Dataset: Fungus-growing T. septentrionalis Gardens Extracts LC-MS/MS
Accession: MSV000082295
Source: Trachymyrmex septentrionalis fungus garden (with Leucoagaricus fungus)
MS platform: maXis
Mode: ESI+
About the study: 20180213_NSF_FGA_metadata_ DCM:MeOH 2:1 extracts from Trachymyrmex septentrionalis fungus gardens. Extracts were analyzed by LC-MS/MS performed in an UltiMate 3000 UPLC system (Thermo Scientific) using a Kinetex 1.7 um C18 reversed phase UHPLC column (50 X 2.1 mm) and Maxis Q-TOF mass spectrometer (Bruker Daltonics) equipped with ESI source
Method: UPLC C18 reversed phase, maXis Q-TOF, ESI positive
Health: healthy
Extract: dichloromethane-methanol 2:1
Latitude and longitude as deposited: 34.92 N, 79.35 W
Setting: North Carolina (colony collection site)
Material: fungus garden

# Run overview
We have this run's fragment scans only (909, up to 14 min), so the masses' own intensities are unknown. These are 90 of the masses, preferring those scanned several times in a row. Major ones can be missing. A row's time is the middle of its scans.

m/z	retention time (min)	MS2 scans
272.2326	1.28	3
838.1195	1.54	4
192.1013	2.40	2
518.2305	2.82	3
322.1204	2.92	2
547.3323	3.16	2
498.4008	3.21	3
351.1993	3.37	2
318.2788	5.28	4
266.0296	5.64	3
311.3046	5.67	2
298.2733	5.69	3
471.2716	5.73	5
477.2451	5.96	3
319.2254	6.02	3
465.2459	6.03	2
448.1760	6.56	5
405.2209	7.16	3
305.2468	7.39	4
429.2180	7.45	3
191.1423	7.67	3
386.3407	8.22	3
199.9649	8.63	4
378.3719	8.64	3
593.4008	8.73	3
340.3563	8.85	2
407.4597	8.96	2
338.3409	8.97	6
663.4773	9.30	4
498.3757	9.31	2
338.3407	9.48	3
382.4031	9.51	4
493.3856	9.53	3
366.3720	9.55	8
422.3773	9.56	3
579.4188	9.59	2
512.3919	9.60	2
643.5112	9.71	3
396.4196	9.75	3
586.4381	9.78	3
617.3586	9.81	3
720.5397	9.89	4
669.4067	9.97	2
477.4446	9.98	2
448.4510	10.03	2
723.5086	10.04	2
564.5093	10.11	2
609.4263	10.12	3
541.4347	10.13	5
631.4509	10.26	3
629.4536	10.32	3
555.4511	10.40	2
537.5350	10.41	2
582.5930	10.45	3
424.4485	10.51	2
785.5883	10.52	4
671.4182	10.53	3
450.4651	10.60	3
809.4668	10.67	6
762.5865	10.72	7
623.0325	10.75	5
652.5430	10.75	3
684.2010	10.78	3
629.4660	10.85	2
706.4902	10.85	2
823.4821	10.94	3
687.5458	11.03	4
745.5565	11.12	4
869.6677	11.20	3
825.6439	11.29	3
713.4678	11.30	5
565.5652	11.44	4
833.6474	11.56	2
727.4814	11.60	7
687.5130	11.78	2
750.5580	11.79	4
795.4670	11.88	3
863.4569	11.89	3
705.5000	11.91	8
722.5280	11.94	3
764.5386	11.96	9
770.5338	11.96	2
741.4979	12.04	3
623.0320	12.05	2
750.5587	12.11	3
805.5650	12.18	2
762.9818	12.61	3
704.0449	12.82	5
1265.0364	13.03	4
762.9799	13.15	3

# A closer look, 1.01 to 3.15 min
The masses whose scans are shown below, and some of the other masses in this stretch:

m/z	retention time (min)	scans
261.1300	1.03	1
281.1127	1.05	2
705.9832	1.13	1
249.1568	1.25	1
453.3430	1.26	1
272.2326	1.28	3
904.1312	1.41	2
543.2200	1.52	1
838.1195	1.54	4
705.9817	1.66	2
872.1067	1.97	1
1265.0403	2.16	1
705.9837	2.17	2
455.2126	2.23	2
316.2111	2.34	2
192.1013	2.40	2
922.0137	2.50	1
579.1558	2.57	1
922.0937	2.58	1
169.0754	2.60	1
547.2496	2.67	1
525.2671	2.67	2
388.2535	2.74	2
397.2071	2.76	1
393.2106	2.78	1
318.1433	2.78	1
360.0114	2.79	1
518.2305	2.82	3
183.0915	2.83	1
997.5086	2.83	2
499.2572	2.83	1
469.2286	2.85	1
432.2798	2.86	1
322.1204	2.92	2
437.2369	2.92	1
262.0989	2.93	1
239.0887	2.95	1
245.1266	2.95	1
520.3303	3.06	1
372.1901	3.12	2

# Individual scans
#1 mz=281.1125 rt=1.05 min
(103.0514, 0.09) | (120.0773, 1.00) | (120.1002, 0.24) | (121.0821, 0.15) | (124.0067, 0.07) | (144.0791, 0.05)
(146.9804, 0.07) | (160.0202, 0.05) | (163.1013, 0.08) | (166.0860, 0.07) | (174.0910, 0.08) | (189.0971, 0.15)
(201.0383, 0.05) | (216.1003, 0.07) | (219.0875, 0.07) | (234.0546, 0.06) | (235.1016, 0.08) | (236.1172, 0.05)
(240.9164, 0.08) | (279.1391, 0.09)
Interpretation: Likely formula C13H16N2O5 ([M+H]+, ion C13H17N2O5+). Confidence 0.89. Class: Carboxylic acids and derivatives. A better scan would help confirm this.
Annotated peaks: 174.0910 = C11H12NO+ | 166.0860 = C9H12NO2+ | 103.0514 = C3H7N2O2+
Chance of each structure for C13H16N2O5 [M+H]+: H-phe-asp-oh, NC(Cc1ccccc1)C(=O)NC(CC(=O)O)C(=O)O: 0.11 | Asp-Phe, NC(CC(=O)O)C(=O)NC(Cc1ccccc1)C(=O)O: 0.10 | beta-aspartyl-phenylalanine, NC(CC(=O)NC(Cc1ccccc1)C(=O)O)C(=O)O: 0.06 | other: 0.73

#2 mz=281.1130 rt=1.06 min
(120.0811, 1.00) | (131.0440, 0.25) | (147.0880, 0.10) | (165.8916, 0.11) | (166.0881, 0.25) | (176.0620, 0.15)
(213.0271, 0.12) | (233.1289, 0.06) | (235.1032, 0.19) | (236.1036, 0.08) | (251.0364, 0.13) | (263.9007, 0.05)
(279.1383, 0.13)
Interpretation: Likely formula C13H16N2O5 ([M+H]+, ion C13H17N2O5+). Confidence 0.95. Class: Carboxylic acids and derivatives.
Annotated peaks: 131.0440 = C4H7N2O3+ | 120.0811 = C8H10N+
Chance of each structure for C13H16N2O5 [M+H]+: H-phe-asp-oh, NC(Cc1ccccc1)C(=O)NC(CC(=O)O)C(=O)O: 0.14 | Asp-Phe, NC(CC(=O)O)C(=O)NC(Cc1ccccc1)C(=O)O: 0.12 | beta-aspartyl-phenylalanine, NC(CC(=O)NC(Cc1ccccc1)C(=O)O)C(=O)O: 0.07 | other: 0.67

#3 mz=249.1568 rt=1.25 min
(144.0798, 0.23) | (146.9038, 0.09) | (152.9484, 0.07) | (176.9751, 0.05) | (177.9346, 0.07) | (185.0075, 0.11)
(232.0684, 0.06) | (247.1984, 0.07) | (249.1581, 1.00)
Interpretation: Tentative composition C12H22N2NaO2+.

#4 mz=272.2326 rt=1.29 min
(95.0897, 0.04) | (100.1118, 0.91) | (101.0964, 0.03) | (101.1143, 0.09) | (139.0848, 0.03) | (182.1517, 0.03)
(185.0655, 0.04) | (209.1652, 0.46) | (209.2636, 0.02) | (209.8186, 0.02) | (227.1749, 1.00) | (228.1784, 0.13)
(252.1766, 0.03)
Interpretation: Tentative formulas, best first: C14H30N3O2+, score 0.31. Losses from the precursor: C2H7N to 227.1749. By mass alone: 100.1118 C6H14N+.

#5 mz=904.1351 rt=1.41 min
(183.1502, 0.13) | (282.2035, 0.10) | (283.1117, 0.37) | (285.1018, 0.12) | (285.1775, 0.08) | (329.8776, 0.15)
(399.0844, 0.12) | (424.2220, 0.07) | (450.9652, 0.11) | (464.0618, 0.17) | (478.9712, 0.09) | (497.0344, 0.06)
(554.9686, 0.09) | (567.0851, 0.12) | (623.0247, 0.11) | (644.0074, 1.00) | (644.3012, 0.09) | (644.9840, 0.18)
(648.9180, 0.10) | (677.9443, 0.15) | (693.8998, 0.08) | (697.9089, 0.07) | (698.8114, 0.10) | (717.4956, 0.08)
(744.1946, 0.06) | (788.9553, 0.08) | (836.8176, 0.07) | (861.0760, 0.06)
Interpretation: Tentative composition C26H42N7NaO19P3S+. Confidence 0.42.
Annotated peaks: 693.8998 = C11H12N7NaO19P3S+ | 183.1502 = C10H19N2O+

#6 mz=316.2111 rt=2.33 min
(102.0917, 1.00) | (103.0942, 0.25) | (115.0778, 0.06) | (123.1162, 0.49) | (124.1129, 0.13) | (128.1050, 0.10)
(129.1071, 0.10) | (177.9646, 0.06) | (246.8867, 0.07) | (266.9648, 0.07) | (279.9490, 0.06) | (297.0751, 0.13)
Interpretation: Likely formula C16H29NO5 ([M+H]+, ion C16H30NO5+). A better scan would help confirm this. Confidence 0.82.
Annotated peaks: 124.1129 = C8H14N+ | 123.1162 = C9H15+ | 102.0917 = C5H12NO+
Chance of each structure for C16H29NO5 [M+H]+: COC(=O)CCC(=O)OCCN1C(C)(C)CC(O)CC1(C)C: 0.17 | COC(=O)CCC(=O)OC1CC(C)(C)N(CCO)C(C)(C)C1 (in silico): 0.04 | other: 0.79

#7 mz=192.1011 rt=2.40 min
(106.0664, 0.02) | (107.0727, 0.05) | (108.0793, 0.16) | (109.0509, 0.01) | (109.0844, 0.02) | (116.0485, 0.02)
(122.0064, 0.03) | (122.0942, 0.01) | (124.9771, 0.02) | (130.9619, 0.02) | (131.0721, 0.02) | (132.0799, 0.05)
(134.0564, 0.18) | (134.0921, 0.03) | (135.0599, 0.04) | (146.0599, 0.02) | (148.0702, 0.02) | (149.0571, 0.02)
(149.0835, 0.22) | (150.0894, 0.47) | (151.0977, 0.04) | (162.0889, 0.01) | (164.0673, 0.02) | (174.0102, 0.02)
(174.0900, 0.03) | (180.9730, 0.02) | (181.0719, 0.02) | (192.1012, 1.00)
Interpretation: Tentative composition C11H14NO2+. A better scan would help confirm this.

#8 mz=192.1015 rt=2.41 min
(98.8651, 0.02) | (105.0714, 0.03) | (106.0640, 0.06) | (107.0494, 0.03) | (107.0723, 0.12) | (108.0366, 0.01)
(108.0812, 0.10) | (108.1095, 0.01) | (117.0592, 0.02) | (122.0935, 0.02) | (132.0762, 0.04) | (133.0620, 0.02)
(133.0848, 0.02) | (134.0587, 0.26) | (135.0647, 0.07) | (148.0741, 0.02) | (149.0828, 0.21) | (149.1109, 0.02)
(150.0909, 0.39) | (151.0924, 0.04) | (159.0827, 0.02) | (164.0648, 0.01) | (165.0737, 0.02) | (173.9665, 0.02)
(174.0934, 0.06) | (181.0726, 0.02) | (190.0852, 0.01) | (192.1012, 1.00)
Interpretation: Tentative composition C11H14NO2+. A better scan would help confirm this. Confidence 0.90.
Annotated peaks: 192.1012 = C11H14NO2+ precursor | 150.0909 = C9H12NO+ (loss of C2H2O) | 149.0828 = C9H11NO+• | 108.0812 = C7H10N+ (loss of C4H4O2) | 107.0723 = C7H9N+• | 107.0494 = C7H7O+ (loss of C4H7NO) | 106.0640 = C7H8N+ (loss of C4H6O2)

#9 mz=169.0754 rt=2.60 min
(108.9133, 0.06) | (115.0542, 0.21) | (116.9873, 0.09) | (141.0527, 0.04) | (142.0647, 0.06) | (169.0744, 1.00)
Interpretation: Losses from the precursor: HCN to 142.0647. By mass alone: 115.0542 C9H7+.

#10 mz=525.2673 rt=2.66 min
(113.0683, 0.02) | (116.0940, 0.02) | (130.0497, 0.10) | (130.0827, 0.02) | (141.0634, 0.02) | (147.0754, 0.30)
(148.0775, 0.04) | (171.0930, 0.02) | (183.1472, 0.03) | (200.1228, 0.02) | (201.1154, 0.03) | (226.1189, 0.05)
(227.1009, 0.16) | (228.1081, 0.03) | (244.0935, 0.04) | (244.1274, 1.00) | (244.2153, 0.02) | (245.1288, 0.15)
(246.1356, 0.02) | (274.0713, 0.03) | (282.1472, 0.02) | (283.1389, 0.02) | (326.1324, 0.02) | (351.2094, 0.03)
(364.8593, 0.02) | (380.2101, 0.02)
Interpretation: Likely formula C23H36N6O8 ([M+H]+, ion C23H37N6O8+). Confidence 0.87. Class: Polypeptides.
Annotated peaks: 244.1274 = C8H16N6O3+• | 226.1189 = C10H16N3O3+ | 130.0497 = C5H8NO3+
Chance of each structure for C23H36N6O8 [M+H]+: CC(C)CC(NC(=O)CNC(=O)C1CCC(=O)N1)C(=O)N1CCCC1C(=O)NC(CCC(N)=O)C(=O)O (in silico): 0.06 | CCC(C)C(NC(=O)CNC(=O)C1CCC(=O)N1)C(=O)N1CCCC1C(=O)NC(CCC(N)=O)C(=O)O (in silico): 0.04 | other: 0.90

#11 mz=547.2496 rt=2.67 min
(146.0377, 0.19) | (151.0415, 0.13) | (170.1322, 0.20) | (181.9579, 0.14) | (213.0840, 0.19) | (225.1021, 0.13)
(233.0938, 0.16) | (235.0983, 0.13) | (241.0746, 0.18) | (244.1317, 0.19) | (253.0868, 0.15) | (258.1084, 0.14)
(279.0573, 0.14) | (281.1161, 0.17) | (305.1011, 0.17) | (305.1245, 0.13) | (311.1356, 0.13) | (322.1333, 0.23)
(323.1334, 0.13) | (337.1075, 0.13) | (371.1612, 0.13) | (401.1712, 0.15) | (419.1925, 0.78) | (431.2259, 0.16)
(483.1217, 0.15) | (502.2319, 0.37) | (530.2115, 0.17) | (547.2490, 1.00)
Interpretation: Appears at about the same time as scan 10, and together they fit one molecule, C23H36N6O8, as [M+H]+ there and [M+Na]+ here. So this ion is probably C23H36N6NaO8+.
Annotated peaks: 547.2490 = C23H36N6NaO8+ precursor | 371.1612 = C20H23N2O5+ | 225.1021 = C14H13N2O+

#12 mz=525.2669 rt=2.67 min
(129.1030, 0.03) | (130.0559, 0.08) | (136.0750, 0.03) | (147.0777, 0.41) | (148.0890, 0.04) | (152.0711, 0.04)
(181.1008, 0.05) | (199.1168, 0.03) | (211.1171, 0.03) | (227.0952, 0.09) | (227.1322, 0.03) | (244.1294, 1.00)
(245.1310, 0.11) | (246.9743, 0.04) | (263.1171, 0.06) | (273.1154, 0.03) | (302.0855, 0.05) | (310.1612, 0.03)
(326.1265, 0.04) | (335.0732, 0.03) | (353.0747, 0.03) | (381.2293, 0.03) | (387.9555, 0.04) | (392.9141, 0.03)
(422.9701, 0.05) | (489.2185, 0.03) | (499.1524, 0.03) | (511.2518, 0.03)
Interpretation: Likely formula C23H36N6O8 ([M+H]+, ion C23H37N6O8+). Confidence 0.84. Class: Polypeptides. A better scan would help confirm this.
Annotated peaks: 263.1171 = C17H15N2O+ | 244.1294 = C10H18N3O4+ | 181.1008 = C14H13+ | 152.0711 = C8H10NO2+ | 147.0777 = C5H11N2O3+

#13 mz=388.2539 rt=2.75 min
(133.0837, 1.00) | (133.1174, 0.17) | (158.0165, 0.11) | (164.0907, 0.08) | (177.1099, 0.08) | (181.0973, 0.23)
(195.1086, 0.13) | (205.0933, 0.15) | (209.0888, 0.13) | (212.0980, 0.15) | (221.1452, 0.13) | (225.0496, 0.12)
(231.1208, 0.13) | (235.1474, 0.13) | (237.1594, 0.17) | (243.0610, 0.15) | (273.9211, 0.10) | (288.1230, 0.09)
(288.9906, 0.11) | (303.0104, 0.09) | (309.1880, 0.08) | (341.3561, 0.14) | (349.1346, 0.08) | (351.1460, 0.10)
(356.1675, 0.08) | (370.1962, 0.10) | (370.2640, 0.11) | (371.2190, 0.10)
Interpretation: Tentative composition C16H38NO9+. Much of the strong signal is not assigned to this ion.

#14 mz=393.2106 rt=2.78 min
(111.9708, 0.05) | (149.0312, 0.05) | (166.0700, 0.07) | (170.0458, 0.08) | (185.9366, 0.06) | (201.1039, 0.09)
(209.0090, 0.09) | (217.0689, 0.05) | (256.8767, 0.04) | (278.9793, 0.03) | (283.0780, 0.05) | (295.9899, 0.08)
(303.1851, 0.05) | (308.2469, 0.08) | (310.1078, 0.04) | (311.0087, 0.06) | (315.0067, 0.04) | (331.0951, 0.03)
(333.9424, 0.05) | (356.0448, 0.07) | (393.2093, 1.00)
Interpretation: Tentative composition C16H34NaO9+. This ion alone may not settle the call.

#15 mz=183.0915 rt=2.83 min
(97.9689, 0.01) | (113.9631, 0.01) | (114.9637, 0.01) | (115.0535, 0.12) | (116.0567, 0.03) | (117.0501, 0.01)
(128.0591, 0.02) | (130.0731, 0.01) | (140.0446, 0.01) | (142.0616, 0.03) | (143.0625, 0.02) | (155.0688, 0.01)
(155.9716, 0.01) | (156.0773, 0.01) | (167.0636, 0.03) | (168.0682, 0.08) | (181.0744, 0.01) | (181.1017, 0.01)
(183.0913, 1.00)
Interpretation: Tentative formulas, best first: C12H11N2+, score 0.44.

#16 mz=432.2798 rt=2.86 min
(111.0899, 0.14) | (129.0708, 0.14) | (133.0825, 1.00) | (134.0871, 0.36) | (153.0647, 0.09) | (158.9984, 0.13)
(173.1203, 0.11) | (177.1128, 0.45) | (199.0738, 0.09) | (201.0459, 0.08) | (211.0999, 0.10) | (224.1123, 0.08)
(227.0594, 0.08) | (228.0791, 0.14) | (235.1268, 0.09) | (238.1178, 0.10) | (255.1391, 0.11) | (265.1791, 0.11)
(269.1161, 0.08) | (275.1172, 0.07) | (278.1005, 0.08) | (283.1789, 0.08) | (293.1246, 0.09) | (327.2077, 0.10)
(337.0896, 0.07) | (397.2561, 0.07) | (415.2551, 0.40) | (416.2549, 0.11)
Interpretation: Losses from the precursor: NH3 to 415.2551. By mass alone: 129.0708 C10H9+.

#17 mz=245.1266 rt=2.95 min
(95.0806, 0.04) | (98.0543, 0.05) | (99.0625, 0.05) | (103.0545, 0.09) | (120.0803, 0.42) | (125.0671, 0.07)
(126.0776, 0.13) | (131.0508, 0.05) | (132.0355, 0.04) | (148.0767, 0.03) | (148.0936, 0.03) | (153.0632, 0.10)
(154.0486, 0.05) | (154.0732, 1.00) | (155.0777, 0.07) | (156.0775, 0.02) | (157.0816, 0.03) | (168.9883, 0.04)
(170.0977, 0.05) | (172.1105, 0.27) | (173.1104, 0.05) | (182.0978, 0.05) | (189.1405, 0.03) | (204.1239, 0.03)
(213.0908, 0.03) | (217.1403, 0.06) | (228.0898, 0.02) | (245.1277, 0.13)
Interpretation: Tentative formulas, best first: C14H17N2O2+, score 0.25. By mass alone: 103.0545 C8H7+.

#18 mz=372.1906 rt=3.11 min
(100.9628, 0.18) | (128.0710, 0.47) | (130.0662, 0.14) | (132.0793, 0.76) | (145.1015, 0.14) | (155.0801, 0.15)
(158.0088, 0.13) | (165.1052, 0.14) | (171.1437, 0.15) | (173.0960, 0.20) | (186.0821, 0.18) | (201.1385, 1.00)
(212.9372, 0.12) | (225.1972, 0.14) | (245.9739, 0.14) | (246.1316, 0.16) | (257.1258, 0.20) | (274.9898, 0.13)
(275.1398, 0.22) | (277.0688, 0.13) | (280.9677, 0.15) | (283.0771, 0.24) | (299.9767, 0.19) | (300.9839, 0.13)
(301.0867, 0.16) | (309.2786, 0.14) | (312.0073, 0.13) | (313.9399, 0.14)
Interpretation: Tentative composition C20H26N3O4+. Much of the strong signal is not assigned to this ion.

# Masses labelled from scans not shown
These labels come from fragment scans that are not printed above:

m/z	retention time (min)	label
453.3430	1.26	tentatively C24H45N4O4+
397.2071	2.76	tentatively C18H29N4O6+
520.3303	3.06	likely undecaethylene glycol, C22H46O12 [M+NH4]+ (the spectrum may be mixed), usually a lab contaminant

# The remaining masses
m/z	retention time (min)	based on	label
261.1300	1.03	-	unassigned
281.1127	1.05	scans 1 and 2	probably C13H16N2O5 [M+H]+
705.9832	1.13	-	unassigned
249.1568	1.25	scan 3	tentatively C12H22N2NaO2+
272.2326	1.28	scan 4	unassigned
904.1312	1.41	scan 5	tentatively C26H42N7NaO19P3S+
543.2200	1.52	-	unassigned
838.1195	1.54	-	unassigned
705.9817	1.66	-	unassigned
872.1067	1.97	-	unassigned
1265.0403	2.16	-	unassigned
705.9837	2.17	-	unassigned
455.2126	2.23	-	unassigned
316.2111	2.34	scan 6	probably C16H29NO5 [M+H]+
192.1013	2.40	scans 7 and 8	tentatively C11H14NO2+
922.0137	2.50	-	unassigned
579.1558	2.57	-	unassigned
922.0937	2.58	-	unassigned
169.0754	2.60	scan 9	unassigned
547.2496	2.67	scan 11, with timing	probably [M+Na]+ of the molecule that gives 525.2671 (C23H36N6O8)
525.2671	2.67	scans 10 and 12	probably C23H36N6O8 [M+H]+
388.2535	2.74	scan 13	tentatively C16H38NO9+ (the spectrum may be mixed), in a PEG-type series, so probably a contaminant
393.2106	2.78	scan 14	tentatively C16H34NaO9+
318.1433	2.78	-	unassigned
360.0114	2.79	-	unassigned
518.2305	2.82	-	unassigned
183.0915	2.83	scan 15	unassigned
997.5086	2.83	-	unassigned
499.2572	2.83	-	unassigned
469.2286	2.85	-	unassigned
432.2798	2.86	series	likely an ethoxylated polymer, one of a series 44.026 Da apart in neutral mass
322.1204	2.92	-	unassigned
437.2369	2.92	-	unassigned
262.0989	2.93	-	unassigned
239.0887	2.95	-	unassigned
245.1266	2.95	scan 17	unassigned
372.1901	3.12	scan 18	tentatively C20H26N3O4+ (the spectrum may be mixed)

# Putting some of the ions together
- At 2.67 min, 2 masses probably come from one molecule, C23H36N6O8: 525.2671 [M+H]+ and 547.2496 [M+Na]+.